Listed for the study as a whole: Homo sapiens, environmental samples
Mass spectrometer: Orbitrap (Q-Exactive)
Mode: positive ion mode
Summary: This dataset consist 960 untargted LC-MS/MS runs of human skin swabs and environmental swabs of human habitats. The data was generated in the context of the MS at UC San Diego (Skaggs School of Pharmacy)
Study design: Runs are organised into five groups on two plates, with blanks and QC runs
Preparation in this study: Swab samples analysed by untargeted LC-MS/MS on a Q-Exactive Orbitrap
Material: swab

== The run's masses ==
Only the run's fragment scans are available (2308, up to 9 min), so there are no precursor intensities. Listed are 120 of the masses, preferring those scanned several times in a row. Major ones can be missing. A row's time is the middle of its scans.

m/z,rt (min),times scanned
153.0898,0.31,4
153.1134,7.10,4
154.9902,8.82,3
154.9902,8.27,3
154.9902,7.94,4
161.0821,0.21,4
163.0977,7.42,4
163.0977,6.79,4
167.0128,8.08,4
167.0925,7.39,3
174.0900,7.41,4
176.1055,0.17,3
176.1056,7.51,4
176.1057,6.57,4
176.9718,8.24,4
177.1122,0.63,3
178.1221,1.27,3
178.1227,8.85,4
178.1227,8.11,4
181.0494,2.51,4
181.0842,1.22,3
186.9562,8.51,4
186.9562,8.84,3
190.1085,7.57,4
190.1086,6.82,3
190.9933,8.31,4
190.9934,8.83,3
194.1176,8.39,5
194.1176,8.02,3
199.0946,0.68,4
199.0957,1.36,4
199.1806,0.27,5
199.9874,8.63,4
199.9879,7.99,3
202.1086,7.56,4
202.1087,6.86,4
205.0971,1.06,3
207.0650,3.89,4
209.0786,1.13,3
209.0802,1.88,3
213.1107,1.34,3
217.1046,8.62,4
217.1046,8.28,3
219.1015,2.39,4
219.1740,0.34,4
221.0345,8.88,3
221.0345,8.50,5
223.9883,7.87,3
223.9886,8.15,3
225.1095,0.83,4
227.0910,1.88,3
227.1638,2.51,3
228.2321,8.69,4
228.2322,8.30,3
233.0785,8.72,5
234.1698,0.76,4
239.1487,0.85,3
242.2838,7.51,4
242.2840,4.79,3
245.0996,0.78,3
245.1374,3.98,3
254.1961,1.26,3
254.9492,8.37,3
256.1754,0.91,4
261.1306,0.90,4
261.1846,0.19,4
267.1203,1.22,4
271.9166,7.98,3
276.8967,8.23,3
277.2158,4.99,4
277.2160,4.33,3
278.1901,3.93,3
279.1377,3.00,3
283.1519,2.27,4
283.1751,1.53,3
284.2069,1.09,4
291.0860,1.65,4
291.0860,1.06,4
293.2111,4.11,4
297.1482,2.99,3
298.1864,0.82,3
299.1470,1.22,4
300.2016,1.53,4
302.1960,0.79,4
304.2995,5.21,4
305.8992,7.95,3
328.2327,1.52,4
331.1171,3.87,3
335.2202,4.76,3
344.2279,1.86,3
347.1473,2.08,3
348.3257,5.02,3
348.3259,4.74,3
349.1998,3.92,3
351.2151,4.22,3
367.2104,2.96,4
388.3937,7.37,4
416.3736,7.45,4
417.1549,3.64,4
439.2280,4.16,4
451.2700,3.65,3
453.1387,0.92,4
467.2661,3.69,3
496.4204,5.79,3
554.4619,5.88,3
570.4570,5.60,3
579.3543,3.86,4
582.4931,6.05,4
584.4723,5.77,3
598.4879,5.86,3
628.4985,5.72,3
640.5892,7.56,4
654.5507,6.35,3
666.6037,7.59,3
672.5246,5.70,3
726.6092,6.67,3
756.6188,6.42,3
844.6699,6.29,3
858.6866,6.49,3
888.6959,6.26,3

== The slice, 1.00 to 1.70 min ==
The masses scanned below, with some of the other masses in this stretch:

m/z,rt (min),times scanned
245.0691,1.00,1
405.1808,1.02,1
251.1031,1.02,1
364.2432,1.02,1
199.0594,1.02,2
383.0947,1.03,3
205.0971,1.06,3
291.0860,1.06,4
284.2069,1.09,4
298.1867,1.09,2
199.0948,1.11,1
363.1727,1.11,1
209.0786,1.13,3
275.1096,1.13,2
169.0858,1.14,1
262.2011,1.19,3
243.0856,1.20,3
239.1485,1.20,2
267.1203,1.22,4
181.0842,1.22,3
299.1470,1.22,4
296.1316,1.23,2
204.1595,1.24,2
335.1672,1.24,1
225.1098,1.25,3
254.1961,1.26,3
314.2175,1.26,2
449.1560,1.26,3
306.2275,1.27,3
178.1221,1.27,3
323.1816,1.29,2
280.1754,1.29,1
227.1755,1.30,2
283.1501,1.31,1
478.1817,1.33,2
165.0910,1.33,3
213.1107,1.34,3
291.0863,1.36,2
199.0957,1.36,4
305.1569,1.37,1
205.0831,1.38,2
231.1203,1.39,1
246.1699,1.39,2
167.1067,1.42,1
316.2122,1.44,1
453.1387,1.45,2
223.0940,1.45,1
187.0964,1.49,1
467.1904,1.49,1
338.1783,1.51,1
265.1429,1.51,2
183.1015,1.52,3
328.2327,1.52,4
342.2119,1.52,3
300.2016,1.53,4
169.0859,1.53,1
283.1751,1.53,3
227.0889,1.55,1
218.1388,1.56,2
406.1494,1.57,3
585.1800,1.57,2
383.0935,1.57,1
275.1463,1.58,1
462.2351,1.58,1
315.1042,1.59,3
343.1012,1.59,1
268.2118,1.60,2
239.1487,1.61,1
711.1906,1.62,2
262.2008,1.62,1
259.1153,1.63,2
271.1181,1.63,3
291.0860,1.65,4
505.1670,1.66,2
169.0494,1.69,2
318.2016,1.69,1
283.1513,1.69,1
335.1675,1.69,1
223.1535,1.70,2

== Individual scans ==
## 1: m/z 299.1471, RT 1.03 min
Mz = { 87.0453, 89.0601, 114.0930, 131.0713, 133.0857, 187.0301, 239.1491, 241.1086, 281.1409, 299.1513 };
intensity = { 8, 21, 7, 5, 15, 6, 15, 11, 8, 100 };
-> By mass alone: 89.0601 C4H9O2+. Often a marker: 89.0601 (polyethylene glycol unit); isomers are possible.

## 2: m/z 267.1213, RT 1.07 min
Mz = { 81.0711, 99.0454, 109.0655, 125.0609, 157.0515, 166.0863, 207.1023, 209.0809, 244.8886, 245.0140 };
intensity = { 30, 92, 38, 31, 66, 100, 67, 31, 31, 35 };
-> By mass alone: 109.0655 C7H9O+.

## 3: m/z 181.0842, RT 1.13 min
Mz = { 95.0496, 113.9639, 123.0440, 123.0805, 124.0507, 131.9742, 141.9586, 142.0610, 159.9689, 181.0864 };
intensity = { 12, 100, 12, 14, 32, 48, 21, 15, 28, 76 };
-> By mass alone: 142.0610 C5H8N3O2+, 124.0507 C5H6N3O+, 123.0805 C8H11O+, 123.0440 C7H7O2+.

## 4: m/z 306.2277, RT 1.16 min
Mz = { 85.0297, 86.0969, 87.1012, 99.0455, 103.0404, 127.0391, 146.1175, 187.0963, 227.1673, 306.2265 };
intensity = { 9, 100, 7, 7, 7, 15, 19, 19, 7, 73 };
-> Ion formula probably C15H32NO5+. This spectrum alone may not be enough to confirm it. Estimated probability 0.57.
Peak assignments: 127.0391 C6H7O3+; 306.2265 C15H32NO5+ (precursor)

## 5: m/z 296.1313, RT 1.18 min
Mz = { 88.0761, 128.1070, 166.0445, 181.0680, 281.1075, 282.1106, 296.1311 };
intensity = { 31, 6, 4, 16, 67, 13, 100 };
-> C15H22NO3S+; most likely C15H21NO3S as [M+H]+. No structure assigned. Estimated probability 0.97.
Peak assignments: 88.0761 C4H10NO+; 128.1070 C7H14NO+; 181.0680 C10H13OS+; 281.1075 C14H19NO3S+•; 296.1311 C15H22NO3S+ (precursor)
Possible structures for C15H21NO3S [M+H]+ (probability): CS(=O)c1ccc(C(=O)C(C)(C)N2CCOCC2)cc1 (in silico) 0.22; other 0.78

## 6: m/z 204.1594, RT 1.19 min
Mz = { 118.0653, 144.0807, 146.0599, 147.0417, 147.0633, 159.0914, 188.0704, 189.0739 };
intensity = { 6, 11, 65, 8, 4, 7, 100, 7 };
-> Ion formula probably C10H22NO3+. This scan alone may not settle the call. Some main peaks are unassigned, so the spectrum may be mixed.

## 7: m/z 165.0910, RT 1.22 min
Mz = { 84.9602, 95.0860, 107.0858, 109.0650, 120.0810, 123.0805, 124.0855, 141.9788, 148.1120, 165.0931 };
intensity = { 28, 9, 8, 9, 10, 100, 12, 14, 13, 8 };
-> C10H13O2+; most likely C10H12O2 as [M+H]+. No structure assigned. Estimated probability 0.83.
Peak assignments: 95.0860 C7H11+ loss of C3H2O2; 107.0858 C8H11+ loss of C2H2O2; 109.0650 C7H9O+ loss of C3H4O; 123.0805 C8H11O+ loss of C2H2O; 165.0931 C10H13O2+ (precursor)

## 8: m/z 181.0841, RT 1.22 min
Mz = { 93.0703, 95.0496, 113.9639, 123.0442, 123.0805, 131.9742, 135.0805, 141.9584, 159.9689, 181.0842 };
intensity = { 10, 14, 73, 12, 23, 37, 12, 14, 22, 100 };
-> Ion formula probably C8H14NaO3+. Another ion of the same compound would help confirm this.

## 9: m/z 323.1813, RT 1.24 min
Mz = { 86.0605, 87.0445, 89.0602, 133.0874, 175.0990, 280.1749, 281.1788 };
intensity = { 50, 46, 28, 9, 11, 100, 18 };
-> Tentative formulas, best first: C13H27N2O7+, score 0.51. Assuming C13H27N2O7+: peaks explained: 280.1749 C12H26NO6+, 89.0602 C4H9O2+, 87.0445 C4H7O2+, 86.0605 C4H8NO+. Losses from the precursor: HNCO to 280.1749.

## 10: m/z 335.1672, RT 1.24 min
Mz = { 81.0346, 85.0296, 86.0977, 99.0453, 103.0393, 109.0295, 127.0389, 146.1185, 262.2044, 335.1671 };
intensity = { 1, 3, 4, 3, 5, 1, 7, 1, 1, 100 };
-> By mass alone: 127.0389 C6H7O3+, 103.0393 C4H7O3+.

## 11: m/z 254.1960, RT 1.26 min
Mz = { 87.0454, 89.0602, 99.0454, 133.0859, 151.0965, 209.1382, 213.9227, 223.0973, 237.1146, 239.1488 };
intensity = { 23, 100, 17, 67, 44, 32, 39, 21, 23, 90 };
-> C11H28NO5+; most likely C11H24O5 as [M+NH4]+. No structure assigned.

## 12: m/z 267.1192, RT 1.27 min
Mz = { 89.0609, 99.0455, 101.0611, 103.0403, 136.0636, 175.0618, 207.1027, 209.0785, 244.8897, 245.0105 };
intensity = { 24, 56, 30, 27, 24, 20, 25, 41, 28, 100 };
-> Unassigned.

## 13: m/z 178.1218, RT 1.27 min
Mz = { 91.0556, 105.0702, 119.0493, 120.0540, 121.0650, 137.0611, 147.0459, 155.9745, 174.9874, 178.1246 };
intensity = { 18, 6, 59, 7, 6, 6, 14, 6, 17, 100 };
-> Losses from the precursor: C3H9N to 119.0493. By mass alone: 121.0650 C8H9O+, 105.0702 C8H9+.

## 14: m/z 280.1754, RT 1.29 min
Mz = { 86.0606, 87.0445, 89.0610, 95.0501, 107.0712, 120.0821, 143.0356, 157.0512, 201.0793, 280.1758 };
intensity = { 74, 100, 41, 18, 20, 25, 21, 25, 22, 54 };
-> Ion formula probably C12H26NO6+. Another ion of the same compound would help confirm this. Estimated probability 0.85.
Peak assignments: 86.0606 C4H8NO+; 87.0445 C4H7O2+; 95.0501 C6H7O+; 107.0712 C4H11O3+; 280.1758 C12H26NO6+ (precursor)

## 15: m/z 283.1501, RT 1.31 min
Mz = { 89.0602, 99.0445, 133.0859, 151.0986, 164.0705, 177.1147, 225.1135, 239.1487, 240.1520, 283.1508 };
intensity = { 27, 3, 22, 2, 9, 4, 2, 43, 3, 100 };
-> Ion formula probably C13H24NaO5+. This scan alone may not settle the call.

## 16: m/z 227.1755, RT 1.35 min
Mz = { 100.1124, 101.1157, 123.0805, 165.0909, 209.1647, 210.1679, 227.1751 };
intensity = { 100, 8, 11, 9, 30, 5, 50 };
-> The ion is C12H23N2O2+. Estimated probability 1.00.
Peak assignments: 100.1124 C6H14N+; 123.0805 C8H11O+; 209.1647 C12H21N2O+ loss of H2O; 227.1751 C12H23N2O2+ (precursor)

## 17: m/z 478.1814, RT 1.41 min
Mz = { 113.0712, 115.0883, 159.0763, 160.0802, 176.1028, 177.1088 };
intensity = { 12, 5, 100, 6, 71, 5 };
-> By mass alone: 159.0763 C6H11N2O3+, 113.0712 C5H9N2O+.

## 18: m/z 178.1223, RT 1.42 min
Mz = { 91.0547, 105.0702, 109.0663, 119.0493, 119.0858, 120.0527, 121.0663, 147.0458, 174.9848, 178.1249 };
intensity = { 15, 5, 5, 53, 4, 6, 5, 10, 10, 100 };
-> Tentative formulas, best first: C11H16NO+, score 0.09. Losses from the precursor: C3H9N to 119.0493. By mass alone: 119.0858 C9H11+, 105.0702 C8H9+, 91.0547 C7H7+. Often a marker: 91.0547 (benzyl or tropylium); isomers are possible.

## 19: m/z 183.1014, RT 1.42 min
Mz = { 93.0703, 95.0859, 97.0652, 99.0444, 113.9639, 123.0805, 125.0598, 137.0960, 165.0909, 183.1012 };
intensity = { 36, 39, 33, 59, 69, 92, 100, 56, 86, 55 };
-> The ion is C10H15O3+. Estimated probability 1.00.
Peak assignments: 93.0703 C7H9+ loss of C3H6O3; 95.0859 C7H11+ loss of C3H4O3; 97.0652 C6H9O+ loss of C4H6O2; 99.0444 C5H7O2+ loss of C5H8O; 123.0805 C8H11O+ loss of C2H4O2; 125.0598 C7H9O2+ loss of C3H6O; 137.0960 C9H13O+ loss of CH2O2; 165.0909 C10H13O2+ loss of H2O; 183.1012 C10H15O3+ (precursor)

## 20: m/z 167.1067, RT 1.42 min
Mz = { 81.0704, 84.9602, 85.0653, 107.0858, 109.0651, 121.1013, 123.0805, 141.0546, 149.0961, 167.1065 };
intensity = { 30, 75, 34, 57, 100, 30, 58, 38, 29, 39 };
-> C10H15O2+; most likely C10H14O2 as [M+H]+. No structure assigned. Estimated probability 0.90.
Peak assignments: 81.0704 C6H9+ loss of C4H6O2; 85.0653 C5H9O+ loss of C5H6O; 107.0858 C8H11+ loss of C2H4O2; 109.0651 C7H9O+ loss of C3H6O; 121.1013 C9H13+ loss of CH2O2; 123.0805 C8H11O+ loss of C2H4O; 149.0961 C10H13O+ loss of H2O; 167.1065 C10H15O2+ (precursor)

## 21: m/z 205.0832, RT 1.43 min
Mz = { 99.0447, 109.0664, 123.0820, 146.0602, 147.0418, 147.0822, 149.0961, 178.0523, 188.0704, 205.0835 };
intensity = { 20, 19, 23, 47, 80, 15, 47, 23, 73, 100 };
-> Ion formula probably C10H14NaO3+.

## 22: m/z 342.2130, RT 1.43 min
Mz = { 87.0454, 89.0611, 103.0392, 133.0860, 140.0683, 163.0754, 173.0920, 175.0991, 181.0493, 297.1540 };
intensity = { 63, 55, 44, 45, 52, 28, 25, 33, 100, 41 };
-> The ion is C14H32NO8+. This scan alone may not settle the call. Estimated probability 0.95.
Peak assignments: 103.0392 C4H7O3+; 163.0754 C10H11O2+; 175.0991 C11H13NO+•; 181.0493 C9H9O4+; 297.1540 C12H25O8+ loss of C2H7N

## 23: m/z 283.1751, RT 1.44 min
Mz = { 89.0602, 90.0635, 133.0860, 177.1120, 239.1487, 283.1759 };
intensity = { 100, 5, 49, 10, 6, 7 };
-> Putatively Hexaethylene glycol (C12H26O7, [M+H]+): OCCOCCOCCOCCOCCOCCO.
Peak assignments: 89.0602 C4H9O2+ (piece *CCOCCO); 177.1120 C8H17O4+ (piece *CCOCCOCCOCCO); 239.1487 C10H23O6+ loss of C2H4O; 283.1759 C12H27O7+ (precursor)

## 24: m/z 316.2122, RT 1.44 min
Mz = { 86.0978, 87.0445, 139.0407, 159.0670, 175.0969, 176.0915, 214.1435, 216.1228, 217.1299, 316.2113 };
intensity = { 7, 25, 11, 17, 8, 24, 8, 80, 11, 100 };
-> C16H30NO5+; most likely C16H29NO5 as [M+H]+. No structure assigned. This scan alone may not settle the call. Estimated probability 0.92.
Peak assignments: 87.0445 C4H7O2+; 175.0969 C8H15O4+; 176.0915 C7H14NO4+; 214.1435 C11H20NO3+; 216.1228 C10H18NO4+; 316.2113 C16H30NO5+ (precursor)
Possible structures for C16H29NO5 [M+H]+ (probability): COC(=O)CCC(=O)OCCN1C(C)(C)CC(O)CC1(C)C 0.44; C=C(CC(=O)OC)OOCCN1C(C)(C)CC(O)CC1(C)C 0.05; COC(=O)CCC(=O)OCCN1C(C)(C)CCC(O)C1(C)C 0.03; other 0.48

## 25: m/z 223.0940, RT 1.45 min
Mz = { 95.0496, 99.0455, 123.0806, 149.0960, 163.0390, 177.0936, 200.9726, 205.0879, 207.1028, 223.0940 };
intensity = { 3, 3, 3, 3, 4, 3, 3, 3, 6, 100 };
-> The ion is C10H16NaO4+. This scan alone may not settle the call.

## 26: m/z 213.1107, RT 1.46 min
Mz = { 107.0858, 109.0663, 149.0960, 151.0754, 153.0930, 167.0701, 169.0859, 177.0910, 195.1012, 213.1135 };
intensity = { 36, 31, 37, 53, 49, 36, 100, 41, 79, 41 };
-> Ion formula probably C9H18NaO4+. This spectrum alone may not be enough to confirm it.

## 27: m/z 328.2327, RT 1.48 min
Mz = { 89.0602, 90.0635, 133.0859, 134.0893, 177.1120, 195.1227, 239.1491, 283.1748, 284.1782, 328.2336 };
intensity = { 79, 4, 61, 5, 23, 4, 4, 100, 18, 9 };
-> [M+NH4]+ of C14H30O7; best candidate, uncertain: CCOCCOCCOCCOCCOCCOCCO. Estimated probability 0.62.
Peak assignments: 89.0602 C4H9O2+; 177.1120 C8H17O4+; 195.1227 C8H19O5+; 239.1491 C10H23O6+ loss of C4H11NO; 283.1748 C12H27O7+ loss of C2H7N; 328.2336 C14H34NO7+ (precursor)
Possible structures for C14H30O7 [M+NH4]+ (probability): CCOCCOCCOCCOCCOCCOCCO 0.62; other 0.38

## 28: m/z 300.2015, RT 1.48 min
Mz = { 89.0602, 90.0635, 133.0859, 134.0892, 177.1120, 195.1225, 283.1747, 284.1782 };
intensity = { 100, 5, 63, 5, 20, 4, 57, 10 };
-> Elutes with scan 23, and the two masses fit one molecule, C12H26O7, as [M+H]+ there and [M+NH4]+ here. Best structure, with high confidence: Hexaethylene glycol, OCCOCCOCCOCCOCCOCCO (C12H26O7, [M+NH4]+). Estimated probability 0.94.
Peak assignments: 89.0602 C4H9O2+ (piece *CCOCCO); 195.1225 C8H19O5+ (piece *OCCOCCOCCOCCO); 283.1747 C12H27O7+ loss of NH3
Possible structures for C12H26O7 [M+NH4]+ (probability): Hexaethylene glycol, OCCOCCOCCOCCOCCOCCO 0.94; other 0.06

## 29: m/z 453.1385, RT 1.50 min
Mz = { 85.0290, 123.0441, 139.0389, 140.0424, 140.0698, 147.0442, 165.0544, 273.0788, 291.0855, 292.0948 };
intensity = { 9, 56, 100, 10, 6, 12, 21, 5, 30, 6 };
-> Tentatively Catechin 7-O-glucopyranoside, OCC1OC(Oc2cc(O)c3c(c2)OC(c2ccc(O)c(O)c2)C(O)C3)C(O)C(O)C1O or a related isomer (C21H24O11, [M+H]+). Estimated probability 0.50.
Peak assignments: 85.0290 C4H5O2+; 123.0441 C7H7O2+; 139.0389 C7H7O3+; 147.0442 C9H7O2+; 165.0544 C9H9O3+; 291.0855 C15H15O6+

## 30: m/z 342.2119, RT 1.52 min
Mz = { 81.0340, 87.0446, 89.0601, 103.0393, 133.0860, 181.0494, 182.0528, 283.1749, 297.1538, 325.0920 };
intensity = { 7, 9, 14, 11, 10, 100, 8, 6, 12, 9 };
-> Ion formula probably C14H32NO8+. Estimated probability 0.67.
Peak assignments: 81.0340 C5H5O+; 87.0446 C4H7O2+; 89.0601 C4H9O2+; 103.0393 C4H7O3+; 181.0494 C9H9O4+; 283.1749 C12H27O7+ loss of C2H5NO; 297.1538 C12H25O8+ loss of C2H7N

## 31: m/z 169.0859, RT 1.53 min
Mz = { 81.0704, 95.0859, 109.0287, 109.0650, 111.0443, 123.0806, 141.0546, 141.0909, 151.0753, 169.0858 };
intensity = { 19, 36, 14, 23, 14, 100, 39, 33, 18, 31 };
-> The ion is C9H13O3+. Estimated probability 1.00.
Peak assignments: 81.0704 C6H9+ loss of C3H4O3; 95.0859 C7H11+ loss of C2H2O3; 109.0287 C6H5O2+ loss of C3H8O; 109.0650 C7H9O+ loss of C2H4O2; 111.0443 C6H7O2+ loss of C3H6O; 123.0806 C8H11O+ loss of CH2O2; 141.0546 C7H9O3+ loss of C2H4; 141.0909 C8H13O2+ loss of CO; 151.0753 C9H11O2+ loss of H2O; 169.0858 C9H13O3+ (precursor)

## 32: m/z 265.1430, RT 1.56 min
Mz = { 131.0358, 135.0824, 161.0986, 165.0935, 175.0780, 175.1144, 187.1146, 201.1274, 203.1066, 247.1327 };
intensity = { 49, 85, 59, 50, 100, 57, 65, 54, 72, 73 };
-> Losses from the precursor: H2O to 247.1327, CH2O2 + H2O to 201.1274.

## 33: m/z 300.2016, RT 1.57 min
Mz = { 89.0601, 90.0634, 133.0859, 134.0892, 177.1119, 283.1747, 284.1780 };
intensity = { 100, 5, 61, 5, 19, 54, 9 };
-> Appears at about the same time as scan 23, and the two masses fit one molecule, C12H26O7, as [M+H]+ there and [M+NH4]+ here. Best structure, with high confidence: Hexaethylene glycol, OCCOCCOCCOCCOCCOCCO (C12H26O7, [M+NH4]+). Estimated probability 0.94. Class: Organooxygen compounds.
Peak assignments: 89.0601 C4H9O2+ (piece *CCOCCO); 283.1747 C12H27O7+ loss of NH3
Possible structures for C12H26O7 [M+NH4]+ (probability): Hexaethylene glycol, OCCOCCOCCOCCOCCOCCO 0.94; other 0.06

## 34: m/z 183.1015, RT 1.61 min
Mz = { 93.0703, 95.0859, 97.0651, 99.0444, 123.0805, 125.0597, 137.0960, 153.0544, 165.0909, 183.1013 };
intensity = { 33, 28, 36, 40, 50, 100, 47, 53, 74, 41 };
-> The ion is C10H15O3+. Possibly formed in the source. Estimated probability 1.00.
Peak assignments: 93.0703 C7H9+ loss of C3H6O3; 95.0859 C7H11+ loss of C3H4O3; 97.0651 C6H9O+ loss of C4H6O2; 99.0444 C5H7O2+ loss of C5H8O; 123.0805 C8H11O+ loss of C2H4O2; 125.0597 C7H9O2+ loss of C3H6O; 137.0960 C9H13O+ loss of CH2O2; 153.0544 C8H9O3+ loss of C2H6; 165.0909 C10H13O2+ loss of H2O; 183.1013 C10H15O3+ (precursor)

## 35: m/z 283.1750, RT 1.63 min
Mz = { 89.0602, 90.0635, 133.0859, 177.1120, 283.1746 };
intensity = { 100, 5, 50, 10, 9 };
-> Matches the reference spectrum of Hexaethylene glycol. Formula C12H26O7, ion [M+H]+, structure OCCOCCOCCOCCOCCOCCO.
Peak assignments: 89.0602 C4H9O2+ (piece *CCOCCO); 177.1120 C8H17O4+ (piece *CCOCCOCCOCCO); 283.1746 C12H27O7+ (precursor)

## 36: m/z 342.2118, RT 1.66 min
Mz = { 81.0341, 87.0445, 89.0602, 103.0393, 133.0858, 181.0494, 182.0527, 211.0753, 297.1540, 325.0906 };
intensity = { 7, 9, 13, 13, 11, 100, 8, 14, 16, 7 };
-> Ion formula probably C14H32NO8+. Estimated probability 0.67.
Peak assignments: 81.0341 C5H5O+; 87.0445 C4H7O2+; 89.0602 C4H9O2+; 103.0393 C4H7O3+; 181.0494 C9H9O4+; 297.1540 C12H25O8+ loss of C2H7N

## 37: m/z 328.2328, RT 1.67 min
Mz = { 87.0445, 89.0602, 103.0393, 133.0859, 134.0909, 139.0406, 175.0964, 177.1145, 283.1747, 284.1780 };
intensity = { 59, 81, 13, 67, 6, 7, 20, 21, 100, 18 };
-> Ion formula probably C14H34NO7+. Estimated probability 0.78.
Peak assignments: 87.0445 C4H7O2+; 89.0602 C4H9O2+; 103.0393 C4H7O3+; 175.0964 C8H15O4+; 177.1145 C11H15NO+•; 283.1747 C12H27O7+ loss of C2H7N

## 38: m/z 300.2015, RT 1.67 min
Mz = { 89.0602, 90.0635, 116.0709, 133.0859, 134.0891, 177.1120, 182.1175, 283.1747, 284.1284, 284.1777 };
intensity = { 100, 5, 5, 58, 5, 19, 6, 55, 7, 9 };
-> This mass peaks at the same time as that of scan 23, and the two masses fit one molecule, C12H26O7, as [M+H]+ there and [M+NH4]+ here. Best structure, with high confidence: Hexaethylene glycol, OCCOCCOCCOCCOCCOCCO (C12H26O7, [M+NH4]+). Estimated probability 0.92.
Peak assignments: 89.0602 C4H9O2+ (piece *CCOCCO); 182.1175 C10H16NO2+; 283.1747 C12H27O7+ loss of NH3
Possible structures for C12H26O7 [M+NH4]+ (probability): Hexaethylene glycol, OCCOCCOCCOCCOCCOCCO 0.92; other 0.08

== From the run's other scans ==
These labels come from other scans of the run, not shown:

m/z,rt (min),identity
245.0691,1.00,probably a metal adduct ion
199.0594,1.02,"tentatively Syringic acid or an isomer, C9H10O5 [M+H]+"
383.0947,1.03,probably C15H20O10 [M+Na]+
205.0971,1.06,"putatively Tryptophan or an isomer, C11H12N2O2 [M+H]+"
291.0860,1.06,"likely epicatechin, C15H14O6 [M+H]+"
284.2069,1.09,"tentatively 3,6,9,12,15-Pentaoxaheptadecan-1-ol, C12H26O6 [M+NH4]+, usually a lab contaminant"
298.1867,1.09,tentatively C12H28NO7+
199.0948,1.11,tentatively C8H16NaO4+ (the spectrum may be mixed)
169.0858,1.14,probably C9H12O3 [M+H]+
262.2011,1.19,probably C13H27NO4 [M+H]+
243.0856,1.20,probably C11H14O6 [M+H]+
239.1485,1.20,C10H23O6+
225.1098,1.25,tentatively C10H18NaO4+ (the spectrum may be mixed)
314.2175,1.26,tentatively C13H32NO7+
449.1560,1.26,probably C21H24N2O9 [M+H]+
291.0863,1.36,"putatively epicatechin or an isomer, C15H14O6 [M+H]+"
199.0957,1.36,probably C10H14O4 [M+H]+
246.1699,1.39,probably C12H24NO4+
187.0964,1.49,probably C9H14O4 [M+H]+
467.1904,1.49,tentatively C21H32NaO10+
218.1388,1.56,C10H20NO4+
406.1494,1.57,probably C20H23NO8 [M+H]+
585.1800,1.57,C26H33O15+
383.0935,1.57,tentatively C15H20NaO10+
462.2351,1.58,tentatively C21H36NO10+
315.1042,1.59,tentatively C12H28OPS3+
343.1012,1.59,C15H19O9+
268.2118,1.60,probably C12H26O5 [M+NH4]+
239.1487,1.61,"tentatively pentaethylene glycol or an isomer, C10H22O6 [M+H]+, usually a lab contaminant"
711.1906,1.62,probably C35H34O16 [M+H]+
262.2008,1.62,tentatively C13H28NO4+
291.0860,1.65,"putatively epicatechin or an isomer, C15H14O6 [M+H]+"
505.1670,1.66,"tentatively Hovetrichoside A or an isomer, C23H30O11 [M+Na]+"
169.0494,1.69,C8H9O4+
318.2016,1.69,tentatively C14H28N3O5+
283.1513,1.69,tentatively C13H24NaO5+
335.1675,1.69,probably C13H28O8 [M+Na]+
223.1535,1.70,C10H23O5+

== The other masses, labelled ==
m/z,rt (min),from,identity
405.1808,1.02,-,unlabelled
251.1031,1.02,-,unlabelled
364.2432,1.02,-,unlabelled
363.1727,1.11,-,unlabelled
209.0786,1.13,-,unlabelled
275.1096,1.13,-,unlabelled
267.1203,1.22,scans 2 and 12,unlabelled
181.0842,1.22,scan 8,tentatively C8H14NaO3+
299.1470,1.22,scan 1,unlabelled
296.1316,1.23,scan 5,probably C15H21NO3S [M+H]+
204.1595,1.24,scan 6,tentatively C10H22NO3+ (the spectrum may be mixed)
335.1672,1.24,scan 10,unlabelled
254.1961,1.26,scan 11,probably C11H24O5 [M+NH4]+
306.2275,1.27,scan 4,tentatively C15H32NO5+
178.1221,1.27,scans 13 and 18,unlabelled
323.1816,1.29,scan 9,unlabelled
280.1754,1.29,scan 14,tentatively C12H26NO6+
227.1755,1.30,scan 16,C12H23N2O2+
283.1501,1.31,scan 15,tentatively C13H24NaO5+
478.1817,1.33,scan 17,unlabelled
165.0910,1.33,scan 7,probably C10H12O2 [M+H]+
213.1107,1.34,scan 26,tentatively C9H18NaO4+
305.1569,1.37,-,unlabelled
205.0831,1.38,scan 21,tentatively C10H14NaO3+
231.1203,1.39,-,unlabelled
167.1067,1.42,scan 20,probably C10H14O2 [M+H]+
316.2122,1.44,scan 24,probably C16H29NO5 [M+H]+
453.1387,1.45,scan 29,"tentatively Catechin 7-O-glucopyranoside or an isomer, C21H24O11 [M+H]+"
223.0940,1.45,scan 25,probably C10H16NaO4+
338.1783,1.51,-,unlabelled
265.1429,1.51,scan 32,unlabelled
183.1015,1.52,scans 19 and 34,C10H15O3+
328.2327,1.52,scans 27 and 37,"tentatively CCOCCOCCOCCOCCOCCOCCO, C14H30O7 [M+NH4]+, usually a lab contaminant"
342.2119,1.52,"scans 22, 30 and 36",probably C14H32NO8+
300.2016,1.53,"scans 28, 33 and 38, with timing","probably [M+NH4]+ of the molecule that gives 283.1751 (putatively Hexaethylene glycol), usually a lab contaminant"
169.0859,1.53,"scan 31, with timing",probably [M+H-H2O]+ of the molecule that gives 187.0964 (C9H14O4)
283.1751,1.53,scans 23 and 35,"putatively Hexaethylene glycol, C12H26O7 [M+H]+, usually a lab contaminant"
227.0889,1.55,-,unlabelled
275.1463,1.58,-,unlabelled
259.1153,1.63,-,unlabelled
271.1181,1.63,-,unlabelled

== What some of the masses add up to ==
- At 1.49 min, 2 masses probably come from one molecule, C9H14O4: 187.0964 [M+H]+ and 169.0859 [M+H-H2O]+.
- At 1.53 min, 2 masses probably come from one molecule, putatively Hexaethylene glycol (C12H26O7), usually a lab contaminant: 283.1751 [M+H]+ and 300.2016 [M+NH4]+.